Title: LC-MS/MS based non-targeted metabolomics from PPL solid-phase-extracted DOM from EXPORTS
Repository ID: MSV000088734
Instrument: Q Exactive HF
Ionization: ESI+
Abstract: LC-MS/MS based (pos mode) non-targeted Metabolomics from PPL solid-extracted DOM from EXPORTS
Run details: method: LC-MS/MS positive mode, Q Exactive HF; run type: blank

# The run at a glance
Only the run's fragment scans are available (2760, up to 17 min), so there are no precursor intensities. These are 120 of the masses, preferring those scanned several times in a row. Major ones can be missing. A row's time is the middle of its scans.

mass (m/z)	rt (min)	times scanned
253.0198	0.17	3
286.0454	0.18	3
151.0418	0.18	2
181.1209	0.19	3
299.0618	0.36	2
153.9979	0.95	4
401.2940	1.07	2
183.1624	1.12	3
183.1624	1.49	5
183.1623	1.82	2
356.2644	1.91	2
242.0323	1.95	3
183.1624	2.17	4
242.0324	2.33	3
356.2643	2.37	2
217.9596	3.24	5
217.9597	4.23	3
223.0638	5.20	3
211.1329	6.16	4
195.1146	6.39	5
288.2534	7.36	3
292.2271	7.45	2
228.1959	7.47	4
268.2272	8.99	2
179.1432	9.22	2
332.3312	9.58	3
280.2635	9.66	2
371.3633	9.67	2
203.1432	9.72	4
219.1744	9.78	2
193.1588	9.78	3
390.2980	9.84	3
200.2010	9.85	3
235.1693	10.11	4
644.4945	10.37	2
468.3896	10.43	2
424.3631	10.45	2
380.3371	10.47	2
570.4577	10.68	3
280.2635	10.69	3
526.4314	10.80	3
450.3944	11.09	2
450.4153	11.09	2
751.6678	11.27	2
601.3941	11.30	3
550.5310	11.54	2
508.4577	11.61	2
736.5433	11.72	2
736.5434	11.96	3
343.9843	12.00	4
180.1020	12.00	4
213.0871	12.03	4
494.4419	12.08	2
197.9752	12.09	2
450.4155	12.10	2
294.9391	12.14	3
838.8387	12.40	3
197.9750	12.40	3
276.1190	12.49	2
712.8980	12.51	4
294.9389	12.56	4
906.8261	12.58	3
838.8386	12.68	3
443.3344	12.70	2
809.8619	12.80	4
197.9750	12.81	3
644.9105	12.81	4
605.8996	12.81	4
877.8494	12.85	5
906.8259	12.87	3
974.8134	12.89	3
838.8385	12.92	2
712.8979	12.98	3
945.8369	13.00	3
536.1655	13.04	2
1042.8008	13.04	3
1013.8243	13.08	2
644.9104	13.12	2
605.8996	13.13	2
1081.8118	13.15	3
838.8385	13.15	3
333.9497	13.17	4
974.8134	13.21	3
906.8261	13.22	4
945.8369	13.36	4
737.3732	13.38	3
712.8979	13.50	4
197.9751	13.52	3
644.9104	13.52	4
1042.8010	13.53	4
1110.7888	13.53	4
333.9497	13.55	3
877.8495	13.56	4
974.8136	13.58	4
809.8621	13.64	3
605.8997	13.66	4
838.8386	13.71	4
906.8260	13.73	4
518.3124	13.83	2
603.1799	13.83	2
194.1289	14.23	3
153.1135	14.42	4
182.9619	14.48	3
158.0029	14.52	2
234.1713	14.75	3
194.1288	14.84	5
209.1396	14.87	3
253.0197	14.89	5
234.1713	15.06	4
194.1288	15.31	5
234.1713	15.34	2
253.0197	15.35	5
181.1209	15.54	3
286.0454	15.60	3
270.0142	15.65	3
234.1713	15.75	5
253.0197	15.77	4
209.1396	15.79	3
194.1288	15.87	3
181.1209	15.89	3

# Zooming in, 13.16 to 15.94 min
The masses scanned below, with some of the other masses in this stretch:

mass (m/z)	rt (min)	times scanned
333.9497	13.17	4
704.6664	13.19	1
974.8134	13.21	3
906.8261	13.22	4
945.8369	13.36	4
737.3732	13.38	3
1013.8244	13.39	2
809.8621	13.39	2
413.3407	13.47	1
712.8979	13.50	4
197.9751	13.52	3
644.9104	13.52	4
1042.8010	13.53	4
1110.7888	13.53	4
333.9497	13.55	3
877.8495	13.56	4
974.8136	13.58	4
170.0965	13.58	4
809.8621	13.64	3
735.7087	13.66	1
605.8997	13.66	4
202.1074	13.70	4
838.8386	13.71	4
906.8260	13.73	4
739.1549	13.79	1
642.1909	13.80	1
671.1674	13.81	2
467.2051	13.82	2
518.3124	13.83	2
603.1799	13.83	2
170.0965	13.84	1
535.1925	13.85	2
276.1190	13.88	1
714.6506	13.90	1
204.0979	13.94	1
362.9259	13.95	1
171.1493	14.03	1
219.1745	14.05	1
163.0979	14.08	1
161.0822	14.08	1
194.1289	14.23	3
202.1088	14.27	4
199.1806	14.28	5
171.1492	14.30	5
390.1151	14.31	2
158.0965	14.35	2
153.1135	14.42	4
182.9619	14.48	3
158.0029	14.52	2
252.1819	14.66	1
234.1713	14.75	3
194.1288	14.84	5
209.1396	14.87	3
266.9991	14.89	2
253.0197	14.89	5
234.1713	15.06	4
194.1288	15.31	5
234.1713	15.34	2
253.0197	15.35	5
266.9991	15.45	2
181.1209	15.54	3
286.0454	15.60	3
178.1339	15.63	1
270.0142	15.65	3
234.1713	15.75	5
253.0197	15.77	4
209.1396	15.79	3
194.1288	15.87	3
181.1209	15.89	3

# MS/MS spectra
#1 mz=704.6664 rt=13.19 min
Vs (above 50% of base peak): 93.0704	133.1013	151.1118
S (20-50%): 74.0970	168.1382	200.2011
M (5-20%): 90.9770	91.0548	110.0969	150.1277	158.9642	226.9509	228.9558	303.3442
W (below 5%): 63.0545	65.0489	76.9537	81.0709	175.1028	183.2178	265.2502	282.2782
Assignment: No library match. Tentative formulas, best first: C44H86N3O3+, score 0.53. If right, neutral C44H85N3O3, [M+H]+. Under C44H86N3O3+: assigned ions: 200.2011 C12H26NO+, 168.1382 C10H18NO+, 151.1118 C10H15O+, 150.1277 C10H16N+, 133.1013 C10H13+, 110.0969 C7H12N+, 93.0704 C7H9+, 91.0548 C7H7+, 81.0709 C6H9+, 74.0970 C4H12N+.

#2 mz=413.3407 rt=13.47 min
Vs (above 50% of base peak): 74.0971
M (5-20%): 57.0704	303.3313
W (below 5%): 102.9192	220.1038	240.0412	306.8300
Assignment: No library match. No confident formula. By mass alone: 74.0971 C4H12N+, 57.0704 C4H9+.

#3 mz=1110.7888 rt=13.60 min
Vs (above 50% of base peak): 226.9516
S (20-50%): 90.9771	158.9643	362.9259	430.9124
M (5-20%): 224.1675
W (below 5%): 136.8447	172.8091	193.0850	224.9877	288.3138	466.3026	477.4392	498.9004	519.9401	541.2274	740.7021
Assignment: Likely salt cluster ion. Estimated probability 0.89.

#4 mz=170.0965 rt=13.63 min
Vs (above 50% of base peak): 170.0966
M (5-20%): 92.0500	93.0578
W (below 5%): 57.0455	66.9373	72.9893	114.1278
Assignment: The ion is C12H12N+. Estimated probability 1.00. Likely class: Benzene and substituted derivatives.
Peaks: 92.0500 C6H6N+ (C6H6 lost); 93.0578 C6H7N+•; 170.0966 precursor

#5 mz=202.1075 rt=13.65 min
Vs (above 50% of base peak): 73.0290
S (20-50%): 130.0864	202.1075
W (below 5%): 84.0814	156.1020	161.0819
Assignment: The ion is C9H16NO4+. Estimated probability 0.99.
Peaks: 73.0290 C3H5O2+; 130.0864 C6H12NO2+ (C3H4O2 lost); 202.1075 precursor

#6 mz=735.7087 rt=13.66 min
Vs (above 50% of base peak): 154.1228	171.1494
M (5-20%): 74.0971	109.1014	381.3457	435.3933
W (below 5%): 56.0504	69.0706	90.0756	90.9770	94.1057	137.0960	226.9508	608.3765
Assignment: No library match. Tentative formulas, best first: C45H91N4O3+, score 0.11. By mass alone: 171.1494 C9H19N2O+, 154.1228 C9H16NO+, 109.1014 C8H13+, 74.0971 C4H12N+.

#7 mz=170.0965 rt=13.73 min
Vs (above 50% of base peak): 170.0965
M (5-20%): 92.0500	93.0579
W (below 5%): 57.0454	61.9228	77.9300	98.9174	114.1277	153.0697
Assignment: The ion is C12H12N+. Estimated probability 1.00.
Peaks: 92.0500 C6H6N+ (C6H6 lost); 93.0579 C6H7N+•; 153.0697 C12H9+ (NH3 lost); 170.0965 precursor

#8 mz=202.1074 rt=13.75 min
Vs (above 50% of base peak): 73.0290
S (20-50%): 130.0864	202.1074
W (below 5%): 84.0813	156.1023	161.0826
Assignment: The ion is C9H16NO4+. Estimated probability 0.99. Likely class: Carboxylic acids and derivatives.
Peaks: 73.0290 C3H5O2+; 130.0864 C6H12NO2+ (C3H4O2 lost); 202.1074 precursor

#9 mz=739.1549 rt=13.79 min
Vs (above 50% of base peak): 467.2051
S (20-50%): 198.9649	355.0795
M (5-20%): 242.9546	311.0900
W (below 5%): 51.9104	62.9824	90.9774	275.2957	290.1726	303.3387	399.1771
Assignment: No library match. Tentative formulas, best first: C22H36N4O22P+, score 0.50.

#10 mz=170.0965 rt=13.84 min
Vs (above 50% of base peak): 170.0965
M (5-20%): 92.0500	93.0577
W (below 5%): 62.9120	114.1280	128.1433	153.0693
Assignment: The ion is C12H12N+. Estimated probability 1.00. Likely class: Benzene and substituted derivatives.
Peaks: 92.0500 C6H6N+ (C6H6 lost); 93.0577 C6H7N+•; 170.0965 precursor

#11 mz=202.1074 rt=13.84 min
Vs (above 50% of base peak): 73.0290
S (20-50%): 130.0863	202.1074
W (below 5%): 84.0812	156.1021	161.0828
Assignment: The ion is C9H16NO4+. Estimated probability 0.99. Likely class: Carboxylic acids and derivatives.
Peaks: 73.0290 C3H5O2+; 130.0863 C6H12NO2+ (C3H4O2 lost); 202.1074 precursor

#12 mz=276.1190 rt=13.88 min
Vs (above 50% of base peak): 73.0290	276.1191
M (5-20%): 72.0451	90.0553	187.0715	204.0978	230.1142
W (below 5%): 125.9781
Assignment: The ion is C10H18N3O6+. Estimated probability 0.96.
Peaks: 72.0451 C3H6NO+; 73.0290 C3H5O2+; 90.0553 C3H8NO2+; 187.0715 C7H11N2O4+ (C3H7NO2 lost); 204.0978 C7H14N3O4+ (C3H4O2 lost); 230.1142 C9H16N3O4+ (CH2O2 lost); 276.1191 precursor

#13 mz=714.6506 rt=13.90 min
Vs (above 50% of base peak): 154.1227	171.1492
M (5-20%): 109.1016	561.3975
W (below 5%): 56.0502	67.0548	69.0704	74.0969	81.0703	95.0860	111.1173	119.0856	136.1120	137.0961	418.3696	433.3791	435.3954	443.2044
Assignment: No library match. Tentative formulas, best first: C45H84N3O3+, score 0.31. By mass alone: 171.1492 C9H19N2O+, 154.1227 C9H16NO+, 109.1016 C8H13+.

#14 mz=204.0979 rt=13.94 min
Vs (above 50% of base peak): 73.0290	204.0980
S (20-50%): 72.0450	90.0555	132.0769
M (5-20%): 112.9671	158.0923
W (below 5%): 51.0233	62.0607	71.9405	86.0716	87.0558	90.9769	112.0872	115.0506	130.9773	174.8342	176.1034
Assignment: Tentative composition C7H14N3O4+. Estimated probability 0.82.
Peaks: 62.0607 C2H8NO+; 72.0450 C3H6NO+; 73.0290 C3H5O2+; 90.0555 C3H8NO2+; 112.0872 C5H10N3+ (C2H4O4 lost); 132.0769 C4H10N3O2+ (C3H4O2 lost); 158.0923 C6H12N3O2+ (CH2O2 lost); 204.0980 precursor

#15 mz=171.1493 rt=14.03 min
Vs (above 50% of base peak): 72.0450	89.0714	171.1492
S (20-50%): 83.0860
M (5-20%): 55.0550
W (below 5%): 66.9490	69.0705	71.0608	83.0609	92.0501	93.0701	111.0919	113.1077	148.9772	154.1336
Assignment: C9H19N2O+; most likely C9H18N2O as [M+H]+. No structure assigned. Estimated probability 0.91.
Peaks: 55.0550 C4H7+; 72.0450 C3H6NO+ (C6H13N lost); 83.0860 C6H11+ (C3H8N2O lost); 89.0714 C3H9N2O+ (C6H10 lost); 113.1077 C6H13N2+ (C3H6O lost); 171.1492 precursor
Structure candidates for C9H18N2O [M+H]+, most likely first: 3-Cyclohexyl-1,1-dimethylurea, CN(C)C(=O)NC1CCCCC1: 14%; none of these: 86%

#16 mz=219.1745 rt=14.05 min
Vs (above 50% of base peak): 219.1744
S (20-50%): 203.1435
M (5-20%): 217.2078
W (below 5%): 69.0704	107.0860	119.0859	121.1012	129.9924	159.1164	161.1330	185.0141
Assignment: The ion is C15H23O+. Estimated probability 1.00.
Peaks: 69.0704 C5H9+; 107.0860 C8H11+; 119.0859 C9H11+; 121.1012 C9H13+ (C6H10O lost); 159.1164 C12H15+ (C3H8O lost); 161.1330 C12H17+ (C3H6O lost); 203.1435 C14H19O+ (CH4 lost); 219.1744 precursor

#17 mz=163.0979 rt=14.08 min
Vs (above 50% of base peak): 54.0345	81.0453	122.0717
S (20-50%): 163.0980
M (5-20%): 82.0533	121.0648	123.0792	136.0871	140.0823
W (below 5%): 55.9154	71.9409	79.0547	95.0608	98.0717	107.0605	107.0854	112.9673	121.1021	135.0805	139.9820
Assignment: The ion is C8H11N4+. Estimated probability 1.00.
Peaks: 54.0345 C3H4N+; 81.0453 C4H5N2+ (C4H6N2 lost); 122.0717 C6H8N3+ (C2H3N lost); 136.0871 C7H10N3+ (HCN lost); 163.0980 precursor

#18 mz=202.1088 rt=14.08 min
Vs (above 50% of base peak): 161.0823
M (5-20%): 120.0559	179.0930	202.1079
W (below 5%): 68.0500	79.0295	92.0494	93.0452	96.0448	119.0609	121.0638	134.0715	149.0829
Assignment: The ion is C10H12N5+. Estimated probability 0.99.
Peaks: 93.0452 C5H5N2+; 120.0559 C6H6N3+ (C4H6N2 lost); 161.0823 C8H9N4+ (C2H3N lost); 202.1079 precursor

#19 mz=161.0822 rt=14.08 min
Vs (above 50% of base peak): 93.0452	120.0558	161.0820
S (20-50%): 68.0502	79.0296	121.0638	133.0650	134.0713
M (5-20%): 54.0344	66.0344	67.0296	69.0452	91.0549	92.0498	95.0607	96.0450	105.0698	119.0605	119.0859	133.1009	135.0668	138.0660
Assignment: The ion is C8H9N4+. Estimated probability 1.00.
Peaks: 54.0344 C3H4N+; 66.0344 C4H4N+ (C4H5N3 lost); 67.0296 C3H3N2+ (C5H6N2 lost); 68.0502 C4H6N+ (C4H3N3 lost); 69.0452 C3H5N2+ (C5H4N2 lost); 79.0296 C4H3N2+ (C4H6N2 lost); 92.0498 C6H6N+ (C2H3N3 lost); 93.0452 C5H5N2+ (C3H4N2 lost); 95.0607 C5H7N2+ (C3H2N2 lost); 119.0605 C7H7N2+ (CH2N2 lost); 120.0558 C6H6N3+ (C2H3N lost); 121.0638 C6H7N3+•; 134.0713 C7H8N3+ (HCN lost); 161.0820 precursor

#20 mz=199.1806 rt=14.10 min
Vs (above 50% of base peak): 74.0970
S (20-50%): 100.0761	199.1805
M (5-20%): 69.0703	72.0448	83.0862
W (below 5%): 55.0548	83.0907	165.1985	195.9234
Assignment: C11H23N2O+; most likely C11H22N2O as [M+H]+. No structure assigned. Estimated probability 0.96. Likely class: Organic carbonic acids and derivatives.
Peaks: 69.0703 C5H9+; 72.0448 C3H6NO+; 74.0970 C4H12N+; 83.0862 C6H11+; 100.0761 C5H10NO+ (C6H13N lost); 199.1805 precursor
Structure candidates for C11H22N2O [M+H]+, most likely first: 3-cyclohexyl-1,1-diethylurea, CCN(CC)C(=O)NC1CCCCC1: 20%; none of these: 80%

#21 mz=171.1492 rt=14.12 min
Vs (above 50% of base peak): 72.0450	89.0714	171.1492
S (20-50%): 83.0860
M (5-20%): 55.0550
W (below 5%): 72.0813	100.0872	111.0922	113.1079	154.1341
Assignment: C9H19N2O+; most likely C9H18N2O as [M+H]+. No structure assigned. Estimated probability 0.91.
Peaks: 55.0550 C4H7+; 72.0450 C3H6NO+ (C6H13N lost); 83.0860 C6H11+ (C3H8N2O lost); 89.0714 C3H9N2O+ (C6H10 lost); 171.1492 precursor
Structure candidates for C9H18N2O [M+H]+, most likely first: 3-Cyclohexyl-1,1-dimethylurea, CN(C)C(=O)NC1CCCCC1: 14%; none of these: 86%

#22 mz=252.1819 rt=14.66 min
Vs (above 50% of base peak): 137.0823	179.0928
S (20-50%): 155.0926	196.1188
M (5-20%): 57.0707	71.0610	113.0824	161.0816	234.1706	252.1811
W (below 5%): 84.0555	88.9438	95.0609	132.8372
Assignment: C12H22N5O+; most likely C12H21N5O as [M+H]+. No structure assigned. Estimated probability 0.96.
Peaks: 57.0707 C4H9+; 71.0610 C3H7N2+; 84.0555 C3H6N3+; 95.0609 C5H7N2+; 113.0824 C4H9N4+; 137.0823 C6H9N4+; 155.0926 C6H11N4O+ (C6H11N lost); 179.0928 C8H11N4O+ (C4H11N lost); 252.1811 precursor

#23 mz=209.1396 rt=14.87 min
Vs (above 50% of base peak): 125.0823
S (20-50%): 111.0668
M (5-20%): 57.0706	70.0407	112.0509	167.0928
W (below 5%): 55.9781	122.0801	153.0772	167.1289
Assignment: Tentative composition C10H17N4O+. Estimated probability 0.64.
Peaks: 57.0706 C4H9+; 111.0668 C4H7N4+ (C6H10O lost); 112.0509 C4H6N3O+ (C6H11N lost); 125.0823 C5H9N4+ (C5H8O lost); 167.0928 C7H11N4O+ (C3H6 lost)

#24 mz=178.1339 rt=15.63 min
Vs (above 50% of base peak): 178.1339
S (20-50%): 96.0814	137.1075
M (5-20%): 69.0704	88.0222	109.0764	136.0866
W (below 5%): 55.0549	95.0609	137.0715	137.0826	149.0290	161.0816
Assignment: The ion is C10H16N3+. Estimated probability 0.99.
Peaks: 55.0549 C4H7+; 69.0704 C5H9+; 95.0609 C5H7N2+ (C5H9N lost); 96.0814 C6H10N+ (C4H6N2 lost); 109.0764 C6H9N2+ (C4H7N lost); 136.0866 C7H10N3+ (C3H6 lost); 137.1075 C8H13N2+ (C2H3N lost); 178.1339 precursor

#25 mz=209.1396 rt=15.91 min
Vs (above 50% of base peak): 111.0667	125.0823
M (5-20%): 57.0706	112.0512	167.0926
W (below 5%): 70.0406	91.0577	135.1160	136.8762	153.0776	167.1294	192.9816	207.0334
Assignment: Tentative composition C10H17N4O+. Estimated probability 0.64.
Peaks: 57.0706 C4H9+; 111.0667 C4H7N4+ (C6H10O lost); 112.0512 C4H6N3O+ (C6H11N lost); 125.0823 C5H9N4+ (C5H8O lost); 167.0926 C7H11N4O+ (C3H6 lost)

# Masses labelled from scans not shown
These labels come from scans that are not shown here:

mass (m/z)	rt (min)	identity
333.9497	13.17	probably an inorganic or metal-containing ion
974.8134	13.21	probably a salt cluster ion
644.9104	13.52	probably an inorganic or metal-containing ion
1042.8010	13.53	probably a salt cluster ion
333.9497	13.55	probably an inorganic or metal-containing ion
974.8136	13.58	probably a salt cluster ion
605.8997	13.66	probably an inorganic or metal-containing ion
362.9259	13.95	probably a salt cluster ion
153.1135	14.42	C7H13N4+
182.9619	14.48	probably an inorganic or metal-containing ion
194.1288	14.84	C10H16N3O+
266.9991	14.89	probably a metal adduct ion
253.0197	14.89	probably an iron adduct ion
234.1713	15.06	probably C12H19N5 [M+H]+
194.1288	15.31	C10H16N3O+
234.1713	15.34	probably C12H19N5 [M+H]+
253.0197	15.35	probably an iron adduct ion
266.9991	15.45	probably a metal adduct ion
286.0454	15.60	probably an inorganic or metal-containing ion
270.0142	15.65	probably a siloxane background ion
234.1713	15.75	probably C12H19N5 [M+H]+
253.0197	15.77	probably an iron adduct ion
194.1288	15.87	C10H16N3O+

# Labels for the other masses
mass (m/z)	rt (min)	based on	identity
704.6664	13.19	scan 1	unknown
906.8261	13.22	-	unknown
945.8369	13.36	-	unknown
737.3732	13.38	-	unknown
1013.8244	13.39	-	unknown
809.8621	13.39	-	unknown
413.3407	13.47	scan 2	unknown
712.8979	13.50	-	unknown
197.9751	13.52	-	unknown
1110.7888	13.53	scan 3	probably a salt cluster ion
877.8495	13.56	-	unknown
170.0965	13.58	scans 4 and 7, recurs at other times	C12H12N+ (perhaps background, or a peak's tail)
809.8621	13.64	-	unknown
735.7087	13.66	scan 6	unknown
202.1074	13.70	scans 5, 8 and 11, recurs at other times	C9H16NO4+ (perhaps background, or a peak's tail)
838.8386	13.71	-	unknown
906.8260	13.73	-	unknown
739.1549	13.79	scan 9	unknown
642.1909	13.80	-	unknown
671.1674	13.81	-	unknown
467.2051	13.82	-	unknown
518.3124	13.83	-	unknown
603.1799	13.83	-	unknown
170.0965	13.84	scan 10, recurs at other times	C12H12N+ (perhaps background, or a peak's tail)
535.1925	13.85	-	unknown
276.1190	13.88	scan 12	C10H18N3O6+
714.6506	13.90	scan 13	unknown
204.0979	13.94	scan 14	tentatively C7H14N3O4+
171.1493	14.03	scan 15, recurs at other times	probably C9H18N2O [M+H]+ (perhaps background, or a peak's tail)
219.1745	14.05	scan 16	C15H23O+
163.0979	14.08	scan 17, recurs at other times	C8H11N4+ (perhaps background, or a peak's tail)
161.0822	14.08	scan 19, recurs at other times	C8H9N4+ (perhaps background, or a peak's tail)
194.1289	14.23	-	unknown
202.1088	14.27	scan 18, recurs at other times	C10H12N5+ (perhaps background, or a peak's tail)
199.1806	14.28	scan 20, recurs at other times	probably C11H22N2O [M+H]+ (perhaps background, or a peak's tail)
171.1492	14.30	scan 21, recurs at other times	probably C9H18N2O [M+H]+ (perhaps background, or a peak's tail)
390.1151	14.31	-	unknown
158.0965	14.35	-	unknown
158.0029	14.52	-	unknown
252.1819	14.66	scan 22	probably C12H21N5O [M+H]+
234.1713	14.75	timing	probably [M+H-H2O]+ of the molecule that gives 252.1819 (C12H21N5O)
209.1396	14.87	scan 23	tentatively C10H17N4O+
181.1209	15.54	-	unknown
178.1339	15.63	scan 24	C10H16N3+
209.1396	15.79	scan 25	tentatively C10H17N4O+
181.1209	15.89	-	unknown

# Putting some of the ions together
- At 14.66 min, 2 masses probably come from one molecule, C12H21N5O: 252.1819 [M+H]+ and 234.1713 [M+H-H2O]+.